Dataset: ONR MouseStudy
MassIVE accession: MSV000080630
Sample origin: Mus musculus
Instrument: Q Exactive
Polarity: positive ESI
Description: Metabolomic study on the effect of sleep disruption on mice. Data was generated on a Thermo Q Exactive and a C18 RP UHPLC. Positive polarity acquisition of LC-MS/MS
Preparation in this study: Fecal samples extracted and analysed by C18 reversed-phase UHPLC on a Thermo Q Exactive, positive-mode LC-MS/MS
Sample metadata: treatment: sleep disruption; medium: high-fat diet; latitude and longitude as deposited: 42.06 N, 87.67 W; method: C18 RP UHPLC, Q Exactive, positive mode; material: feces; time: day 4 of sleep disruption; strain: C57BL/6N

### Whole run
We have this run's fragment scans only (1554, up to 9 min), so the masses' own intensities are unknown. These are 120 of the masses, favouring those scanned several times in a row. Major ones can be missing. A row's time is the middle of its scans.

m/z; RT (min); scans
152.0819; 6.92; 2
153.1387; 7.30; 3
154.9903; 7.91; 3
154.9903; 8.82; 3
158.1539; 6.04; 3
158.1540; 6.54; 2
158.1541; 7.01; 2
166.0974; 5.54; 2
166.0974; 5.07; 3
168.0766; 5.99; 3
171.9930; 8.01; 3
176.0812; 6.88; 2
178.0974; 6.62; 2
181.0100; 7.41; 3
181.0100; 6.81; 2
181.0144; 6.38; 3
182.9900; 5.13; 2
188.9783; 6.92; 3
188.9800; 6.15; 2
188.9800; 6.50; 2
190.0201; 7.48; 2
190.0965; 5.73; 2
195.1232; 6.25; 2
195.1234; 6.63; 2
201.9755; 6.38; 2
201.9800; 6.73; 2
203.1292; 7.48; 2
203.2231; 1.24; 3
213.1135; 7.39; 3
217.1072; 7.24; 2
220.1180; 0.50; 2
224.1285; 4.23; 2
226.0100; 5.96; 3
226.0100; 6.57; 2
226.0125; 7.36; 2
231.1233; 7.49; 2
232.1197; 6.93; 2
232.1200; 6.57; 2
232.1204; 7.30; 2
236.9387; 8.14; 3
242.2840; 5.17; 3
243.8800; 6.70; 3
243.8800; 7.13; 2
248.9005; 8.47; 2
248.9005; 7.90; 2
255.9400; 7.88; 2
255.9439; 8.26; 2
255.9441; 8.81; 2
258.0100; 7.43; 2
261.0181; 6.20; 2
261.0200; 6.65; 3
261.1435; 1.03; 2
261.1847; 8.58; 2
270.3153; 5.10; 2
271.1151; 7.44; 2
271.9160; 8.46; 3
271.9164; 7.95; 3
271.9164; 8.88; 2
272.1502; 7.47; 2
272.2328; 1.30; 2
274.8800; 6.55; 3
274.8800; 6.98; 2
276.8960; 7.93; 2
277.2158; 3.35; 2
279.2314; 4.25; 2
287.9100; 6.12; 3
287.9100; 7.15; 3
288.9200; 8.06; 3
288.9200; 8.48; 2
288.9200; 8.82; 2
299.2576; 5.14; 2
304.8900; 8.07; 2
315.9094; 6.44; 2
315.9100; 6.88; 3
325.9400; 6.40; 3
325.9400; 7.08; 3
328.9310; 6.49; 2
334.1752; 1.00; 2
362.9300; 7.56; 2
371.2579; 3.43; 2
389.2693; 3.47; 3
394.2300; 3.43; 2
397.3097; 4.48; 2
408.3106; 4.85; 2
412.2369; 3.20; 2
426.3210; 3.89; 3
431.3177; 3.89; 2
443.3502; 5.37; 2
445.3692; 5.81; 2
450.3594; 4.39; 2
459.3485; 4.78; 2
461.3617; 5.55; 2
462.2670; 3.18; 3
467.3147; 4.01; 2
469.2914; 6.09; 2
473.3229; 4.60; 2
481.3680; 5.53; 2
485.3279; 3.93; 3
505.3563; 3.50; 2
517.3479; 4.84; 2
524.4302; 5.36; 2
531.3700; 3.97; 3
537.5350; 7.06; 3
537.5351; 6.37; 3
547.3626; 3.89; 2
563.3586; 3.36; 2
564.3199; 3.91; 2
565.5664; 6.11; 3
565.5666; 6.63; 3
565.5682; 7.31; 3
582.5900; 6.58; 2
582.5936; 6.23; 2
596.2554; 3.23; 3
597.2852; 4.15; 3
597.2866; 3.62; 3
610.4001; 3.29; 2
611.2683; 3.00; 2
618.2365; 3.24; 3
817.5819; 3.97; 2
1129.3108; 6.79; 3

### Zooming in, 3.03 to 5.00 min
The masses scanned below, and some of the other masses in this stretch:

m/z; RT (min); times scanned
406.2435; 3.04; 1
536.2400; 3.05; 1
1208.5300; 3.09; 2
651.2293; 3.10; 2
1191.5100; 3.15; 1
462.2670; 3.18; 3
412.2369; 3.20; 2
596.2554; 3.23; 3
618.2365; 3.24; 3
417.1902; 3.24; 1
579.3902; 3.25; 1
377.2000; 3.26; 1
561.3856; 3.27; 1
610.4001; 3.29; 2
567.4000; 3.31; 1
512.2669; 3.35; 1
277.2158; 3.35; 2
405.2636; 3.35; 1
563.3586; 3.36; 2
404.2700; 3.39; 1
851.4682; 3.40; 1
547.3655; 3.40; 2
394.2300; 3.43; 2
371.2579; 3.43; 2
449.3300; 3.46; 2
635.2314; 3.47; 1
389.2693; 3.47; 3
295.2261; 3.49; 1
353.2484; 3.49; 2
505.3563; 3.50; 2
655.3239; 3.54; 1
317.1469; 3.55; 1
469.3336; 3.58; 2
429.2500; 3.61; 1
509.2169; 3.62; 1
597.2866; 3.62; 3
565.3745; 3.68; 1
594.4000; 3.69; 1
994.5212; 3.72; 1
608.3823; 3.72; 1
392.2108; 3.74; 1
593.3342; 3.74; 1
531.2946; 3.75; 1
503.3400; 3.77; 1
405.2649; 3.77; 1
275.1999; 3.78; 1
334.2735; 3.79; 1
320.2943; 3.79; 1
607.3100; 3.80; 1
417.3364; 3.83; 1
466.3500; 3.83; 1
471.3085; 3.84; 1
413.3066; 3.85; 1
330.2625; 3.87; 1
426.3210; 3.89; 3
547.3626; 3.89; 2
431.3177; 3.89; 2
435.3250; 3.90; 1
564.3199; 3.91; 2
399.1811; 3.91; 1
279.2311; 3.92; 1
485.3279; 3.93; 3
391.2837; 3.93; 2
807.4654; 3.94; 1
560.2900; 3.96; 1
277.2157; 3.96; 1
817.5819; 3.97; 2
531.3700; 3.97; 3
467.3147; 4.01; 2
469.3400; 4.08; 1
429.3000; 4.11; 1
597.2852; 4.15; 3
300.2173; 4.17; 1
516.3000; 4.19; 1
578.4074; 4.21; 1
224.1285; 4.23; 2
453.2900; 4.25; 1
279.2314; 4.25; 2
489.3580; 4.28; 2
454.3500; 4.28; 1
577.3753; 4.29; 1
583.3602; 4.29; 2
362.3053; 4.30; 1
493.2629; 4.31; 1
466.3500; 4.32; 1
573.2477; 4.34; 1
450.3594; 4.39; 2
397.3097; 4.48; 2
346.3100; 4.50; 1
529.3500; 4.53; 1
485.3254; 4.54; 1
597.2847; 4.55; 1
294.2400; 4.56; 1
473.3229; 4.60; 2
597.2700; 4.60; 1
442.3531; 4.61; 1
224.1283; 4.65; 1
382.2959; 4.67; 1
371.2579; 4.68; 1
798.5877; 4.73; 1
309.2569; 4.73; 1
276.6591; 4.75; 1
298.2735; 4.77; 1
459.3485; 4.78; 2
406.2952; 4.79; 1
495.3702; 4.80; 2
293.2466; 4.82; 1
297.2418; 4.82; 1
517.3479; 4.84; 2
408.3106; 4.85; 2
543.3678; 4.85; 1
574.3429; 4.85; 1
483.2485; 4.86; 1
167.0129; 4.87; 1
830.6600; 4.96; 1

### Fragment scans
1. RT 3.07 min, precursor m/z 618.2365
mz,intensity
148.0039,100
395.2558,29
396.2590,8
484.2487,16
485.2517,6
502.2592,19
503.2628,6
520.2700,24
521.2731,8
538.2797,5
[M+Na]+ of C26H45NO10S2; a weak lead is 3-Sulfocholyltaurine, CC(CCC(=O)NCCS(=O)(=O)O)C1CCC2C3C(O)CC4CC(OS(=O)(=O)O)CCC4(C)C3CC(O)C12C or something close to it. Likely class: Steroids and steroid derivatives.
Peaks: m/z 520.2700 C26H43NNaO6S+ (H2O4S lost); m/z 538.2797 C26H45NNaO7S+ (SO3 lost)
Structure candidates for C26H45NO10S2 [M+Na]+, most likely first: 14% 3-Sulfocholyltaurine, CC(CCC(=O)NCCS(=O)(=O)O)C1CCC2C3C(O)CC4CC(OS(=O)(=O)O)CCC4(C)C3CC(O)C12C; 9% CC(CCC(=O)NCCS(=O)(=O)O)C1CCC2C3C(OS(=O)(=O)O)CC4CC(O)CCC4(C)C3CC(O)C12C; 7% CC(CCC(=O)NCCS(=O)(=O)O)C1CCC2C3C(OS(=O)(=O)O)C(O)C4CC(O)CCC4(C)C3CCC12C; 70% none of these

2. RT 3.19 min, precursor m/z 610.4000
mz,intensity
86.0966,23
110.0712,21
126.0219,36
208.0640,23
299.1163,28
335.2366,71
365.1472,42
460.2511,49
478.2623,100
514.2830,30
Fragments with one fitting formula: 86.0966 C5H12N+. Commonly read as 86.0966 (leucine or isoleucine immonium), though other structures fit. No confident formula. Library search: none.

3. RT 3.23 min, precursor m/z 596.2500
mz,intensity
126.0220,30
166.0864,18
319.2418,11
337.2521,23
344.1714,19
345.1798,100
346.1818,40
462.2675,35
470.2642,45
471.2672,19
Appears at about the same time as scan 1, and together they fit one molecule, C26H45NO10S2, as [M+Na]+ there and [M+H]+ here. [M+H]+ of C26H45NO10S2; a weak lead is 3-Sulfocholyltaurine, CC(CCC(=O)NCCS(=O)(=O)O)C1CCC2C3C(O)CC4CC(OS(=O)(=O)O)CCC4(C)C3CC(O)C12C or something close to it.
Peaks: m/z 126.0220 C2H8NO3S+; m/z 166.0864 C9H12NO2+; m/z 319.2418 C24H31+; m/z 337.2521 C24H33O+; m/z 462.2675 C22H40NO9+
Structure candidates for C26H45NO10S2 [M+H]+, most likely first: 14% 3-Sulfocholyltaurine, CC(CCC(=O)NCCS(=O)(=O)O)C1CCC2C3C(O)CC4CC(OS(=O)(=O)O)CCC4(C)C3CC(O)C12C; 6% CC(CCC(=O)NCCS(=O)(=O)O)C1CCC2C3C(OS(=O)(=O)O)CC4CC(O)CCC4(C)C3CC(O)C12C; 3% CC(CCC(=O)NCCS(=O)(=O)O)C1CCC2C3C(OS(=O)(=O)O)C(O)C4CC(O)CCC4(C)C3CCC12C; 77% none of these

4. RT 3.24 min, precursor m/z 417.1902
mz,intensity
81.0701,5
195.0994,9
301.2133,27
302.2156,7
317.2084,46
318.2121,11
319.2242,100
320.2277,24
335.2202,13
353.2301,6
Tentative composition C18H34NaO7S+.
Peaks: m/z 81.0701 C6H9+; m/z 195.0994 C9H16NaO3+; m/z 319.2242 C18H32NaO3+ (H2O4S lost); m/z 335.2202 C18H32NaO4+ (H2O3S lost); m/z 353.2301 C18H34NaO5+ (O2S lost)
Structure candidates for C18H34O7S [M+Na]+, most likely first: 8% 8-(3-octyloxiran-2-yl)-8-sulfooctaneperoxoic acid, CCCCCCCCC1OC1C(CCCCCCC(=O)OO)S(=O)(=O)O; 7% 9-(3-heptyloxiran-2-yl)-9-sulfononaneperoxoic acid, CCCCCCCC1OC1C(CCCCCCCC(=O)OO)S(=O)(=O)O; 6% 10-hydroxy-11-(3-pentyloxiran-2-yl)-9-sulfoundecanoic acid, CCCCCC1OC1CC(O)C(CCCCCCCC(=O)O)S(=O)(=O)O; 79% none of these

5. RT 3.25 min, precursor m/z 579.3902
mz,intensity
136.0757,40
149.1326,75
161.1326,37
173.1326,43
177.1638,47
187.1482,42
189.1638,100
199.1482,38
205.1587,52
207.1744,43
Fragments with one fitting formula: 173.1326 C13H17+, 161.1326 C12H17+, 149.1326 C11H17+. No confident formula. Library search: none.

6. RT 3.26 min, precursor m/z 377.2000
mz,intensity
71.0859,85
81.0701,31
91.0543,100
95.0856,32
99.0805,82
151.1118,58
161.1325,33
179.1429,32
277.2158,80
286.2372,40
Fragments with one fitting formula: 161.1325 C12H17+, 95.0856 C7H11+, 91.0543 C7H7+, 81.0701 C6H9+, 71.0859 C5H11+. Commonly read as 91.0543 (benzyl or tropylium), though other structures fit. Formula candidates: C19H29N4O2S+ 0.09. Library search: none.

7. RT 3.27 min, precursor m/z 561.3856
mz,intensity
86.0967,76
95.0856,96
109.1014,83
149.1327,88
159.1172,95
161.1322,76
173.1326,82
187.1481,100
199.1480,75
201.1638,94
Fragments with one fitting formula: 173.1326 C13H17+, 161.1322 C12H17+, 159.1172 C12H15+, 149.1327 C11H17+, 109.1014 C8H13+, 95.0856 C7H11+, 86.0967 C5H12N+. Commonly read as 86.0967 (leucine or isoleucine immonium), though other structures fit. No confident formula. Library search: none.

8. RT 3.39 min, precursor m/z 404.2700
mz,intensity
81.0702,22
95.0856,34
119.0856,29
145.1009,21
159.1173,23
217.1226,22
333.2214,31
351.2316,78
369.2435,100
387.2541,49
Fragments with one fitting formula: 159.1173 C12H15+, 145.1009 C11H13+, 119.0856 C9H11+, 95.0856 C7H11+, 81.0702 C6H9+. No confident formula. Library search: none.

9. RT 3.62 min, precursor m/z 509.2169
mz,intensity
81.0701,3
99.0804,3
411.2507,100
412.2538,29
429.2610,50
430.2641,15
C24H38NaO8S+; most likely C24H38O8S as [M+Na]+. No structure assigned.
Peaks: m/z 411.2507 C24H36NaO4+ (H2O4S lost); m/z 429.2610 C24H38NaO5+ (SO3 lost)
Structure candidates for C24H38O8S [M+Na]+, most likely first: 13% CC(CCC(=O)O)C1CCC2C3C(O)CC4CC(OS(=O)(=O)O)CCC4(C)C3CC(=O)C12C (in silico); 13% CC(CCC(=O)O)C1CCC2C3C(OS(=O)(=O)O)CC4CC(=O)CCC4(C)C3CC(O)C12C; 3% CC(CCC(=O)O)C1CCC2C3C(=O)CC4CC(O)CCC4(C)C3CC(OS(=O)(=O)O)C12C (in silico); 71% none of these

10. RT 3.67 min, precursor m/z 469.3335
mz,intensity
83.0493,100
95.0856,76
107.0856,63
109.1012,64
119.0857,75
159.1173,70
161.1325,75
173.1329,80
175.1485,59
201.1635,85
Composition C30H45O4+; not identified further.
Peaks: m/z 83.0493 C5H7O+; m/z 95.0856 C7H11+; m/z 107.0856 C8H11+; m/z 109.1012 C8H13+; m/z 119.0857 C9H11+; m/z 159.1173 C12H15+; m/z 161.1325 C12H17+; m/z 173.1329 C13H17+; m/z 175.1485 C13H19+; m/z 201.1635 C15H21+

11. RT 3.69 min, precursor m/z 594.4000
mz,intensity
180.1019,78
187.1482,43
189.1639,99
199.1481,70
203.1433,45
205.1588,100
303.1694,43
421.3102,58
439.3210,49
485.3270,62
Composition C33H56NO8+; not identified further.
Peaks: m/z 180.1019 C10H14NO2+; m/z 187.1482 C14H19+; m/z 189.1639 C14H21+; m/z 199.1481 C15H19+; m/z 203.1433 C14H19O+; m/z 205.1588 C14H21O+; m/z 485.3270 C30H45O5+

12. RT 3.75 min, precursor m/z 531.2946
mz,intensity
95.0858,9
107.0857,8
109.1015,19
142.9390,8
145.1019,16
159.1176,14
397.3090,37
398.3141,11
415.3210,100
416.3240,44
C27H47O8S+; most likely C27H46O8S as [M+H]+. No structure assigned.

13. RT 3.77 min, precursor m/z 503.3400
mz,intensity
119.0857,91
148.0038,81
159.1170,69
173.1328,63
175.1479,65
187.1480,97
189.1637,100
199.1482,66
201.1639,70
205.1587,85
[M+H]+ of C30H46O6. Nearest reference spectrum ilexgeninA, CC1CCC2(C(=O)O)CCC3(C)C(=CCC4C5(C)CCC(O)C(C)(C(=O)O)C5CCC43C)C2C1(C)O; the fit is partial, so an isomer is as likely.
Peaks: m/z 119.0857 C9H11+; m/z 159.1170 C12H15+; m/z 173.1328 C13H17+; m/z 175.1479 C13H19+; m/z 187.1480 C14H19+; m/z 189.1637 C14H21+; m/z 199.1482 C15H19+; m/z 201.1639 C15H21+

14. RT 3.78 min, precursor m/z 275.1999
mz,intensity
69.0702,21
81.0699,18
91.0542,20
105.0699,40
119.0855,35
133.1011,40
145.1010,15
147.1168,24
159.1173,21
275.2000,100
Composition C18H27O2+; not identified further.
Peaks: m/z 69.0702 C5H9+; m/z 81.0699 C6H9+; m/z 91.0542 C7H7+; m/z 105.0699 C8H9+; m/z 119.0855 C9H11+; m/z 133.1011 C10H13+; m/z 145.1010 C11H13+; m/z 147.1168 C11H15+; m/z 159.1173 C12H15+; m/z 275.2000 C18H27O2+ (precursor)

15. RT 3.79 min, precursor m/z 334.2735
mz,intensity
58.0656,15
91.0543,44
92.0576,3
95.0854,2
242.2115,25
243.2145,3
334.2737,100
C21H36NO2+; most likely C21H36NO2 as [M]+. No structure assigned.
Peaks: m/z 58.0656 C3H8N+; m/z 91.0543 C7H7+; m/z 242.2115 C14H28NO2+ (C7H8 lost); m/z 334.2737 C21H36NO2+ (precursor)
Structure candidates for C21H36NO2 [M]+, most likely first: 20% C[N+](C)(CCCCCCCCCCCC(=O)O)Cc1ccccc1 (in silico); 80% none of these

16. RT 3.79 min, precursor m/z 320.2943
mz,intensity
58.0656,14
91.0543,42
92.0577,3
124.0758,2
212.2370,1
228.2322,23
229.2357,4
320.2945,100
C21H38NO+; most likely C21H38NO as [M]+. No structure assigned.
Peaks: m/z 58.0656 C3H8N+; m/z 91.0543 C7H7+; m/z 124.0758 C7H10NO+; m/z 228.2322 C14H30NO+ (C7H8 lost); m/z 320.2945 C21H38NO+ (precursor)
Structure candidates for C21H38NO [M]+, most likely first: 48% benzyl-(12-hydroxydodecyl)-dimethylazanium, C[N+](C)(CCCCCCCCCCCCO)Cc1ccccc1; 12% benzyl-(2-hydroxydodecyl)-dimethylazanium, CCCCCCCCCCC(O)C[N+](C)(C)Cc1ccccc1; 10% benzyl-(11-hydroxydodecyl)-dimethylazanium, CC(O)CCCCCCCCCC[N+](C)(C)Cc1ccccc1; 30% none of these

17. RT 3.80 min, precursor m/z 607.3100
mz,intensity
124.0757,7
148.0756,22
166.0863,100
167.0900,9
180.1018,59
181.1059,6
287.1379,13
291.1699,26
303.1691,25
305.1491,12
Composition C33H43N4O7+; not identified further.
Peaks: m/z 124.0757 C7H10NO+; m/z 148.0756 C9H10NO+; m/z 166.0863 C9H12NO2+; m/z 180.1018 C10H14NO2+; m/z 287.1379 C16H19N2O3+; m/z 291.1699 C16H23N2O3+; m/z 303.1691 C17H23N2O3+; m/z 305.1491 C16H21N2O4+

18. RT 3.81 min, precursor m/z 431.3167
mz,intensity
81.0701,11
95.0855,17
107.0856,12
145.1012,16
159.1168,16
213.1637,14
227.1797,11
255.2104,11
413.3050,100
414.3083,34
Composition C27H43O4+; not identified further.
Peaks: m/z 81.0701 C6H9+; m/z 95.0855 C7H11+; m/z 107.0856 C8H11+; m/z 145.1012 C11H13+; m/z 159.1168 C12H15+; m/z 213.1637 C16H21+; m/z 227.1797 C17H23+; m/z 255.2104 C19H27+; m/z 413.3050 C27H41O3+ (H2O lost)

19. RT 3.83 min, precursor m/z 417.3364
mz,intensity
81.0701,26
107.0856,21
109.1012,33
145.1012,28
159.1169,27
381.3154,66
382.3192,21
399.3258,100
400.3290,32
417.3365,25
Composition C27H45O3+; not identified further.
Peaks: m/z 81.0701 C6H9+; m/z 107.0856 C8H11+; m/z 109.1012 C8H13+; m/z 145.1012 C11H13+; m/z 159.1169 C12H15+; m/z 381.3154 C27H41O+ (2 H2O lost); m/z 399.3258 C27H43O2+ (H2O lost); m/z 417.3365 C27H45O3+ (precursor)

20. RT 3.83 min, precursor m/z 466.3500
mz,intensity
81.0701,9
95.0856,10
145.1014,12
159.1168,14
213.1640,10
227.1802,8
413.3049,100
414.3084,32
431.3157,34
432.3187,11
C27H48NO5+; most likely C27H44O5 as [M+NH4]+. No structure assigned.
Peaks: m/z 81.0701 C6H9+; m/z 95.0856 C7H11+; m/z 145.1014 C11H13+; m/z 159.1168 C12H15+; m/z 213.1640 C16H21+; m/z 227.1802 C17H23+; m/z 413.3049 C27H41O3+ (2 H2O + NH3 lost); m/z 431.3157 C27H43O4+ (H2O + NH3 lost)
Structure candidates for C27H44O5 [M+NH4]+, most likely first: 12% CC(=CCCC(C)C1CCC2C3C(O)CC4CC(O)CCC4(C)C3CC(O)C12C)C(=O)O; 7% CC(CCC(O)C(C)C(=O)O)C1CCC2C3C(O)C=C4CC(O)CCC4(C)C3CCC12C; 81% none of these

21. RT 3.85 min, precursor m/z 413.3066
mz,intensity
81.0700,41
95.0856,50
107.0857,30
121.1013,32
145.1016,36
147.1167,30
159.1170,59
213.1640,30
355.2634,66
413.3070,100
Composition C27H41O3+; not identified further.
Peaks: m/z 81.0700 C6H9+; m/z 95.0856 C7H11+; m/z 107.0857 C8H11+; m/z 121.1013 C9H13+; m/z 145.1016 C11H13+; m/z 147.1167 C11H15+; m/z 159.1170 C12H15+; m/z 213.1640 C16H21+; m/z 355.2634 C24H35O2+ (C3H6O lost); m/z 413.3070 C27H41O3+ (precursor)

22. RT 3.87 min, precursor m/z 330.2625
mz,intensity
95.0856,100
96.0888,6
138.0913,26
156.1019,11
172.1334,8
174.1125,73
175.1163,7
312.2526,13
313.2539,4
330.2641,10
Tentative composition C18H36NO4+.
Peaks: m/z 95.0856 C7H11+; m/z 138.0913 C8H12NO+; m/z 156.1019 C8H14NO2+; m/z 172.1334 C9H18NO2+; m/z 174.1125 C8H16NO3+; m/z 312.2526 C18H34NO3+ (H2O lost); m/z 330.2641 C18H36NO4+ (precursor)

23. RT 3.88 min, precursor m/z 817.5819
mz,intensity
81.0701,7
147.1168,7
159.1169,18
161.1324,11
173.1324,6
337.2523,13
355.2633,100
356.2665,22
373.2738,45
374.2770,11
Composition C48H81O10+; not identified further. Likely class: Steroids and steroid derivatives.
Peaks: m/z 81.0701 C6H9+; m/z 147.1168 C11H15+; m/z 159.1169 C12H15+; m/z 161.1324 C12H17+; m/z 173.1324 C13H17+; m/z 337.2523 C24H33O+; m/z 355.2633 C24H35O2+; m/z 373.2738 C24H37O3+

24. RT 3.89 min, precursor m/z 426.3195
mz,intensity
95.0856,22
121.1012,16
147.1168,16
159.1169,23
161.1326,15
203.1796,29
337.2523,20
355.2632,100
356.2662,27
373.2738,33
[M+NH4]+ of C24H40O5. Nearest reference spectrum cholic acid, CC(CCC(=O)O)C1CCC2C3C(O)CC4CC(O)CCC4(C)C3CC(O)C12C; the fit is partial, so an isomer is as likely.
Peaks: m/z 95.0856 C7H11+; m/z 121.1012 C9H13+; m/z 147.1168 C11H15+; m/z 159.1169 C12H15+; m/z 161.1326 C12H17+; m/z 337.2523 C24H33O+; m/z 355.2632 C24H35O2+; m/z 373.2738 C24H37O3+ (2 H2O + NH3 lost)

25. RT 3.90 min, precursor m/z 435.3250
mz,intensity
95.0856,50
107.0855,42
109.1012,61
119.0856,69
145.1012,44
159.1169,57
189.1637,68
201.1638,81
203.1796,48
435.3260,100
Composition C30H43O2+; not identified further.
Peaks: m/z 95.0856 C7H11+; m/z 107.0855 C8H11+; m/z 109.1012 C8H13+; m/z 119.0856 C9H11+; m/z 145.1012 C11H13+; m/z 159.1169 C12H15+; m/z 189.1637 C14H21+; m/z 201.1638 C15H21+; m/z 203.1796 C15H23+; m/z 435.3260 C30H43O2+ (precursor)

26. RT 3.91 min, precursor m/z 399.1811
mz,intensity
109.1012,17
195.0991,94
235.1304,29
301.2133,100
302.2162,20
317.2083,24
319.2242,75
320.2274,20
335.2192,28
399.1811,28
C18H32NaO6S+; most likely C18H32O6S as [M+Na]+. No structure assigned.
Peaks: m/z 109.1012 C8H13+; m/z 195.0991 C9H16NaO3+; m/z 235.1304 C12H20NaO3+; m/z 301.2133 C18H30NaO2+ (H2O4S lost); m/z 317.2083 C18H30NaO3+ (H2O3S lost); m/z 319.2242 C18H32NaO3+ (SO3 lost); m/z 335.2192 C18H32NaO4+ (O2S lost); m/z 399.1811 C18H32NaO6S+ (precursor)

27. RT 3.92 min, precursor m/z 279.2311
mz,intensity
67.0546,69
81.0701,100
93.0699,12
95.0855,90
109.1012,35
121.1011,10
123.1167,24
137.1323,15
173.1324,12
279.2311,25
Composition C18H31O2+; not identified further.
Peaks: m/z 67.0546 C5H7+; m/z 81.0701 C6H9+; m/z 93.0699 C7H9+; m/z 95.0855 C7H11+; m/z 109.1012 C8H13+; m/z 121.1011 C9H13+; m/z 123.1167 C9H15+; m/z 137.1323 C10H17+; m/z 279.2311 C18H31O2+ (precursor)

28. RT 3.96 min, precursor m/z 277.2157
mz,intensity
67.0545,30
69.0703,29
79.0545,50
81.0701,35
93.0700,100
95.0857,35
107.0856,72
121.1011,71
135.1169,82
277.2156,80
Composition C18H29O2+; not identified further. Likely class: Fatty Acyls.
Peaks: m/z 67.0545 C5H7+; m/z 69.0703 C5H9+; m/z 79.0545 C6H7+; m/z 81.0701 C6H9+; m/z 93.0700 C7H9+; m/z 95.0857 C7H11+; m/z 107.0856 C8H11+; m/z 121.1011 C9H13+; m/z 135.1169 C10H15+; m/z 277.2156 C18H29O2+ (precursor)

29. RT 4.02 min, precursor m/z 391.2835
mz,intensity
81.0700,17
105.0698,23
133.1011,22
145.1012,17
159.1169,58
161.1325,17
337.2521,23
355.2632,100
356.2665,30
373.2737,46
Composition C24H39O4+; not identified further. Likely class: Steroids and steroid derivatives.
Peaks: m/z 81.0700 C6H9+; m/z 105.0698 C8H9+; m/z 133.1011 C10H13+; m/z 145.1012 C11H13+; m/z 159.1169 C12H15+; m/z 161.1325 C12H17+; m/z 337.2521 C24H33O+ (3 H2O lost); m/z 355.2632 C24H35O2+ (2 H2O lost); m/z 373.2737 C24H37O3+ (H2O lost)

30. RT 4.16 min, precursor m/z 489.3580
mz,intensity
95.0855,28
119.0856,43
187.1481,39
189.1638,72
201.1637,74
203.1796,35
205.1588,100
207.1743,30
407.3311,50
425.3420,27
C30H48O5, [M+H]+: euscaphic acid or an isomer (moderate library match). CC1CCC2(C(=O)O)CCC3(C)C(=CCC4C5(C)CC(O)C(O)C(C)(C)C5CCC43C)C2C1(C)O The isomer arjunic acid (CC1(C)CCC2(C(=O)O)CCC3(C)C(=CCC4C5(C)CC(O)C(O)C(C)(C)C5CCC43C)C2C1O) fits about as well.
Peaks: m/z 119.0856 C9H11+; m/z 187.1481 C14H19+; m/z 189.1638 C14H21+; m/z 201.1637 C15H21+; m/z 205.1588 C14H21O+; m/z 207.1743 C14H23O+; m/z 407.3311 C29H43O+; m/z 425.3420 C29H45O2+ (CH2O2 + H2O lost)

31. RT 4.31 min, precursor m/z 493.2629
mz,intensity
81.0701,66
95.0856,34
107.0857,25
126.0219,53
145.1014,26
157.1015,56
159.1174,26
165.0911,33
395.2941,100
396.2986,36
Fragments with one fitting formula: 159.1174 C12H15+, 157.1015 C12H13+, 145.1014 C11H13+, 107.0857 C8H11+, 95.0856 C7H11+, 81.0701 C6H9+. No confident formula. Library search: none.

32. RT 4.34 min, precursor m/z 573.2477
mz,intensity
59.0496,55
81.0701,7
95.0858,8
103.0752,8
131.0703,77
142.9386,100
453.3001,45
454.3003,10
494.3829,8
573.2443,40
Fragments with one fitting formula: 95.0858 C7H11+, 81.0701 C6H9+, 59.0496 C3H7O+. No confident formula. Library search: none.

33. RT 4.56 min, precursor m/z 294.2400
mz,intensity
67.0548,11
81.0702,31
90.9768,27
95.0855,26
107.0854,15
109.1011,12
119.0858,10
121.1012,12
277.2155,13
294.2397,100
C16H33NNaO2+; most likely C16H33NO2 as [M+Na]+. No structure assigned. Another ion of the same compound would help confirm this.
Peaks: m/z 67.0548 C5H7+; m/z 81.0702 C6H9+; m/z 95.0855 C7H11+; m/z 107.0854 C8H11+; m/z 109.1011 C8H13+; m/z 119.0858 C9H11+; m/z 121.1012 C9H13+; m/z 277.2155 C16H30NaO2+ (NH3 lost); m/z 294.2397 C16H33NNaO2+ (precursor)

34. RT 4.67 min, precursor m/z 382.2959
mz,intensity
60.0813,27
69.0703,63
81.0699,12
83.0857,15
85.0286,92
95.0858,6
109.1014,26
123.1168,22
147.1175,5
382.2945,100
Composition C22H40NO4+; not identified further.
Peaks: m/z 60.0813 C3H10N+; m/z 69.0703 C5H9+; m/z 81.0699 C6H9+; m/z 83.0857 C6H11+; m/z 85.0286 C4H5O2+; m/z 95.0858 C7H11+; m/z 109.1014 C8H13+; m/z 123.1168 C9H15+; m/z 147.1175 C11H15+; m/z 382.2945 C22H40NO4+ (precursor)

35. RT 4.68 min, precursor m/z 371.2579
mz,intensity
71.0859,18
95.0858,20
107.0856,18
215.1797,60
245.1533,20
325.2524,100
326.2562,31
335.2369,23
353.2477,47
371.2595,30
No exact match. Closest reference: 12-Ketolithocholic acid, CC(CCC(=O)O)C1CCC2C3CCC4CC(O)CCC4(C)C3CC(=O)C12C ([M+H-2H2O]+ 355.2632), shifted by +15.9949 (+O). (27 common, 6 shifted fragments) That gives C24H35O3+. The formula is firmer than the structure.
Peaks: m/z 95.0858 C7H11+; m/z 107.0856 C8H11+; m/z 215.1797 C16H23+; m/z 245.1533 C16H21O2+; m/z 325.2524 C23H33O+ (CH2O2 lost); m/z 335.2369 C24H31O+ (2 H2O lost); m/z 353.2477 C24H33O2+ (H2O lost); m/z 371.2595 C24H35O3+ (precursor)

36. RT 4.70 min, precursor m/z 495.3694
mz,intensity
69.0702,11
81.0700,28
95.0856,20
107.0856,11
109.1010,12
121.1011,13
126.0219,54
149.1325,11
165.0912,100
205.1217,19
C29H51O6+; most likely C29H50O6 as [M+H]+. No structure assigned.
Peaks: m/z 69.0702 C5H9+; m/z 81.0700 C6H9+; m/z 95.0856 C7H11+; m/z 107.0856 C8H11+; m/z 109.1010 C8H13+; m/z 121.1011 C9H13+; m/z 149.1325 C11H17+; m/z 165.0912 C10H13O2+; m/z 205.1217 C13H17O2+

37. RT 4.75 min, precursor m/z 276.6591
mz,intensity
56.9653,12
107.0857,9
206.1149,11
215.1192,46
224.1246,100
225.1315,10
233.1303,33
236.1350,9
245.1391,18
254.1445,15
No confident formula. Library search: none.

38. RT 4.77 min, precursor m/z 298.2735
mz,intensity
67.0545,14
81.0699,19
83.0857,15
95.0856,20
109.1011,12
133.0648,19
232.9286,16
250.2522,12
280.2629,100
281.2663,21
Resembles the [M+H]+ spectrum of SPB 17:1;O2 (m/z 286.2741); the precursor differs by +C. (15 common, 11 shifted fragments) Likely C18H35NO2, observed as [M+H]+. The scaffold is a hypothesis.
Peaks: m/z 67.0545 C5H7+; m/z 81.0699 C6H9+; m/z 83.0857 C6H11+; m/z 95.0856 C7H11+; m/z 109.1011 C8H13+; m/z 250.2522 C17H32N+ (CH4O2 lost); m/z 280.2629 C18H34NO+ (H2O lost)

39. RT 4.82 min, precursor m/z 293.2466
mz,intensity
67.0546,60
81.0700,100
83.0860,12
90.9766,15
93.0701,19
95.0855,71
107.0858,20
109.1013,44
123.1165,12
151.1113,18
Composition C19H33O2+; not identified further.
Peaks: m/z 67.0546 C5H7+; m/z 81.0700 C6H9+; m/z 83.0860 C6H11+; m/z 93.0701 C7H9+; m/z 95.0855 C7H11+; m/z 107.0858 C8H11+; m/z 109.1013 C8H13+; m/z 123.1165 C9H15+; m/z 151.1113 C10H15O+

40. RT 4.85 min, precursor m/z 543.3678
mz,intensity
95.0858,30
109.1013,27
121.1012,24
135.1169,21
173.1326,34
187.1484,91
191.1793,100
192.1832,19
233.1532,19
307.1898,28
C33H51O6+; most likely C33H50O6 as [M+H]+. No structure assigned.
Peaks: m/z 95.0858 C7H11+; m/z 109.1013 C8H13+; m/z 121.1012 C9H13+; m/z 135.1169 C10H15+; m/z 173.1326 C13H17+; m/z 187.1484 C14H19+; m/z 191.1793 C14H23+; m/z 233.1532 C15H21O2+; m/z 307.1898 C18H27O4+

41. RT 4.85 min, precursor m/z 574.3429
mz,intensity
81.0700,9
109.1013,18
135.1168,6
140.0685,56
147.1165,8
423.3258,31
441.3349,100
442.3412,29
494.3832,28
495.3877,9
Tentative composition C26H48N5O9+. The call may need more than this one scan.
Peaks: m/z 81.0700 C6H9+; m/z 109.1013 C8H13+; m/z 135.1168 C10H15+; m/z 140.0685 C5H8N4O+•; m/z 147.1165 C11H15+; m/z 441.3349 C24H45N2O5+

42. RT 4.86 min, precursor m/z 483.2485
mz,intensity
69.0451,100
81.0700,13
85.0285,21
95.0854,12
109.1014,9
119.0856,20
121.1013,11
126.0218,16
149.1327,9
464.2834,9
Fragments with one fitting formula: 149.1327 C11H17+, 121.1013 C9H13+, 119.0856 C9H11+, 109.1014 C8H13+, 95.0854 C7H11+, 85.0285 C4H5O2+, 81.0700 C6H9+, 69.0451 C3H5N2+. Formula candidates: C27H35N2O6+ 0.12. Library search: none.

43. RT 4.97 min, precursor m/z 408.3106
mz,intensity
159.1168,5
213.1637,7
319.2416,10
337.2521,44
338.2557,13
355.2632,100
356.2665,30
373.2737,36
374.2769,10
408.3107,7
[M+NH4]+ of C24H38O4; a weak lead is 7alpha-hydroxy-3-oxo-5beta-cholan-24-oate, CC(CCC(=O)O)C1CCC2C3C(O)CC4CC(=O)CCC4(C)C3CCC12C or something close to it. Likely class: Steroids and steroid derivatives.
Peaks: m/z 159.1168 C12H15+; m/z 213.1637 C16H21+; m/z 319.2416 C24H31+; m/z 337.2521 C24H33O+; m/z 355.2632 C24H35O2+ (2 H2O + NH3 lost); m/z 373.2737 C24H37O3+ (H2O + NH3 lost); m/z 408.3107 C24H42NO4+ (precursor)

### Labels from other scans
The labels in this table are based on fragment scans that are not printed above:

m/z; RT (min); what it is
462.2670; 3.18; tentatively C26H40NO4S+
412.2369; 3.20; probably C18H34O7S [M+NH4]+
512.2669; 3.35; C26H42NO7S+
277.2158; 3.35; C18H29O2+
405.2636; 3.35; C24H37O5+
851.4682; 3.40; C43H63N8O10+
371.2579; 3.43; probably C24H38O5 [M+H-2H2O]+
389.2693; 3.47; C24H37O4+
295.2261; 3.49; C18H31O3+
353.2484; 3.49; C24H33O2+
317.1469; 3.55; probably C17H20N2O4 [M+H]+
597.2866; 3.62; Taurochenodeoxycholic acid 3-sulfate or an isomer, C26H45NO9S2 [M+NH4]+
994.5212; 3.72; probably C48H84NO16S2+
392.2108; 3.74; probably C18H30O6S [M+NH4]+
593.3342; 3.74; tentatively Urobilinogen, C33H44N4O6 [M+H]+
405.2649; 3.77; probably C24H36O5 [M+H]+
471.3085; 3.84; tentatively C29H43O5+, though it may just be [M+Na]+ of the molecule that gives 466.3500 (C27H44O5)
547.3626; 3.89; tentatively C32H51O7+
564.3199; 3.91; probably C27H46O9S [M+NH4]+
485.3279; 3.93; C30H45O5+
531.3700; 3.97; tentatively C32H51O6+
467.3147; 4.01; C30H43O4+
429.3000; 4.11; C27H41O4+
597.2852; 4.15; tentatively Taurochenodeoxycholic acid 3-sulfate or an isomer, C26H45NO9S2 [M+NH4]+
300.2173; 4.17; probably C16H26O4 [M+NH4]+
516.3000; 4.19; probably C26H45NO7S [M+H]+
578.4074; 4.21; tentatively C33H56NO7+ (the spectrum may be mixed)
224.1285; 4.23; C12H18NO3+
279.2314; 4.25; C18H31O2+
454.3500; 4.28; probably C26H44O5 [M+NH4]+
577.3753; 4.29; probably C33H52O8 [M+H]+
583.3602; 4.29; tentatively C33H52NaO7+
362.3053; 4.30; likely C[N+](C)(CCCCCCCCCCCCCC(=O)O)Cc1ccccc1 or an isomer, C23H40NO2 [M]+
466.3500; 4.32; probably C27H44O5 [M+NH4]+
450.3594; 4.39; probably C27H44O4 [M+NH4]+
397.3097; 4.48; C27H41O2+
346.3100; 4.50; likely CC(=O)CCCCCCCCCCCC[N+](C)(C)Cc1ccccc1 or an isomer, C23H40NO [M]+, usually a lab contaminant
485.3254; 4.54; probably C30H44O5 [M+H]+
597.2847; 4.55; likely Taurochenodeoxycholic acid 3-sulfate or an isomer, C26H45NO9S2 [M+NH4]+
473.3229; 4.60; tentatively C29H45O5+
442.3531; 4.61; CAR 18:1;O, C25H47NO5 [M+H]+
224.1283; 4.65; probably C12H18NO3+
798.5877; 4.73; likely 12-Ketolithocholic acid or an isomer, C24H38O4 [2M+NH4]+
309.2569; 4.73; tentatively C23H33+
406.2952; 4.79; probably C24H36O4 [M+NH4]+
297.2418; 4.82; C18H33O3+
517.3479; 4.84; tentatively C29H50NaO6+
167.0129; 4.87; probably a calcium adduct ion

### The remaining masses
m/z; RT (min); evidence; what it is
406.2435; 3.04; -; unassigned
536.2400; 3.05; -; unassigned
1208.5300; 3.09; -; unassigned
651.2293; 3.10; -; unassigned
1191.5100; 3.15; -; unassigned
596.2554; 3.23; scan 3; tentatively 3-Sulfocholyltaurine or an isomer, C26H45NO10S2 [M+H]+
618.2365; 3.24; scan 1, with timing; probably [M+Na]+ of the molecule that gives 596.2554 (tentatively 3-Sulfocholyltaurine or an isomer)
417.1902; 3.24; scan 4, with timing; probably [M+Na]+ of the molecule that gives 412.2369 (C18H34O7S)
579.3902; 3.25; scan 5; unassigned
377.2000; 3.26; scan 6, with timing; probably [M+H-H2O]+ of the molecule that gives 412.2369 (C18H34O7S)
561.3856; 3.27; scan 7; unassigned
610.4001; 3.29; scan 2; unassigned
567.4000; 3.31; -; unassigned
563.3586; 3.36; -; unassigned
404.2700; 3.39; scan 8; unassigned
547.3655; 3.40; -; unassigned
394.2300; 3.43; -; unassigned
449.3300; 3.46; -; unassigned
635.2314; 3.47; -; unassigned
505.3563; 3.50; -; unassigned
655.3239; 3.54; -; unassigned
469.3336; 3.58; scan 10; C30H45O4+
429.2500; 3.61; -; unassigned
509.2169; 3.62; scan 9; probably C24H38O8S [M+Na]+
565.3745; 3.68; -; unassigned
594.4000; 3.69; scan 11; C33H56NO8+
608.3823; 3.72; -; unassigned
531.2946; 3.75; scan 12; probably C27H46O8S [M+H]+
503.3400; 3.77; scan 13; tentatively ilexgeninA or an isomer, C30H46O6 [M+H]+
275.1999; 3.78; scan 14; C18H27O2+
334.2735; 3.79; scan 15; probably C21H36NO2 [M]+
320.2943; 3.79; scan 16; probably C21H38NO [M]+
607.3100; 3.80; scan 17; C33H43N4O7+
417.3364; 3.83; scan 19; C27H45O3+
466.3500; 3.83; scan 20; probably C27H44O5 [M+NH4]+
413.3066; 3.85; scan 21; C27H41O3+
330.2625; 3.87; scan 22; tentatively C18H36NO4+
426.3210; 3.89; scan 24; tentatively cholic acid or an isomer, C24H40O5 [M+NH4]+
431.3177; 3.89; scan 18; C27H43O4+
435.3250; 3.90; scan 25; C30H43O2+
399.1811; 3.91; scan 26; probably C18H32O6S [M+Na]+
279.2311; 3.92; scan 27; C18H31O2+
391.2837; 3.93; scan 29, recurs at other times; C24H39O4+ (perhaps background, or a peak's tail)
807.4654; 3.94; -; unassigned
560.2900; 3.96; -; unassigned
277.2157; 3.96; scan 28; C18H29O2+
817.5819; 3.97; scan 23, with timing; probably [2M+H]+ of the molecule that gives 426.3210 (tentatively cholic acid or an isomer)
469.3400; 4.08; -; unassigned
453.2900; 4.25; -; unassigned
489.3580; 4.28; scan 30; tentatively euscaphic acid or an isomer, C30H48O5 [M+H]+
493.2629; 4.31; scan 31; unassigned
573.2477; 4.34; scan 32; unassigned
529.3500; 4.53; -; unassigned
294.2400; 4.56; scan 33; probably C16H33NO2 [M+Na]+
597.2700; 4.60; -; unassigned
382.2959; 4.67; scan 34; C22H40NO4+
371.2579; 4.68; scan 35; C24H35O3+
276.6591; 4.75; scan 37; unassigned
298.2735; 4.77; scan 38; probably C18H35NO2 [M+H]+
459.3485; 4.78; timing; probably [M+H-2H2O]+ of the molecule that gives 495.3702 (C29H50O6)
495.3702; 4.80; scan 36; probably C29H50O6 [M+H]+
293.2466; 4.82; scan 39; C19H33O2+
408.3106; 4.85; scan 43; tentatively 7alpha-hydroxy-3-oxo-5beta-cholan-24-oate or an isomer, C24H38O4 [M+NH4]+
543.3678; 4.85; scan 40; probably C33H50O6 [M+H]+
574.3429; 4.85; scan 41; tentatively C26H48N5O9+
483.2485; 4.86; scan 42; unassigned
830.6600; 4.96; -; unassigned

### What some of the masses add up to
- At 3.20 min, 3 masses probably come from one molecule, C18H34O7S: 412.2369 [M+NH4]+, 417.1902 [M+Na]+ and 377.2000 [M+H-H2O]+.
- At 3.23 min, 2 masses probably come from one molecule, tentatively 3-Sulfocholyltaurine or an isomer (C26H45NO10S2): 596.2554 [M+H]+ and 618.2365 [M+Na]+.
- At 3.89 min, 2 masses probably come from one molecule, tentatively cholic acid or an isomer (C24H40O5): 426.3210 [M+NH4]+ and 817.5819 [2M+H]+.
- At 4.80 min, 2 masses probably come from one molecule, C29H50O6: 495.3702 [M+H]+ and 459.3485 [M+H-2H2O]+.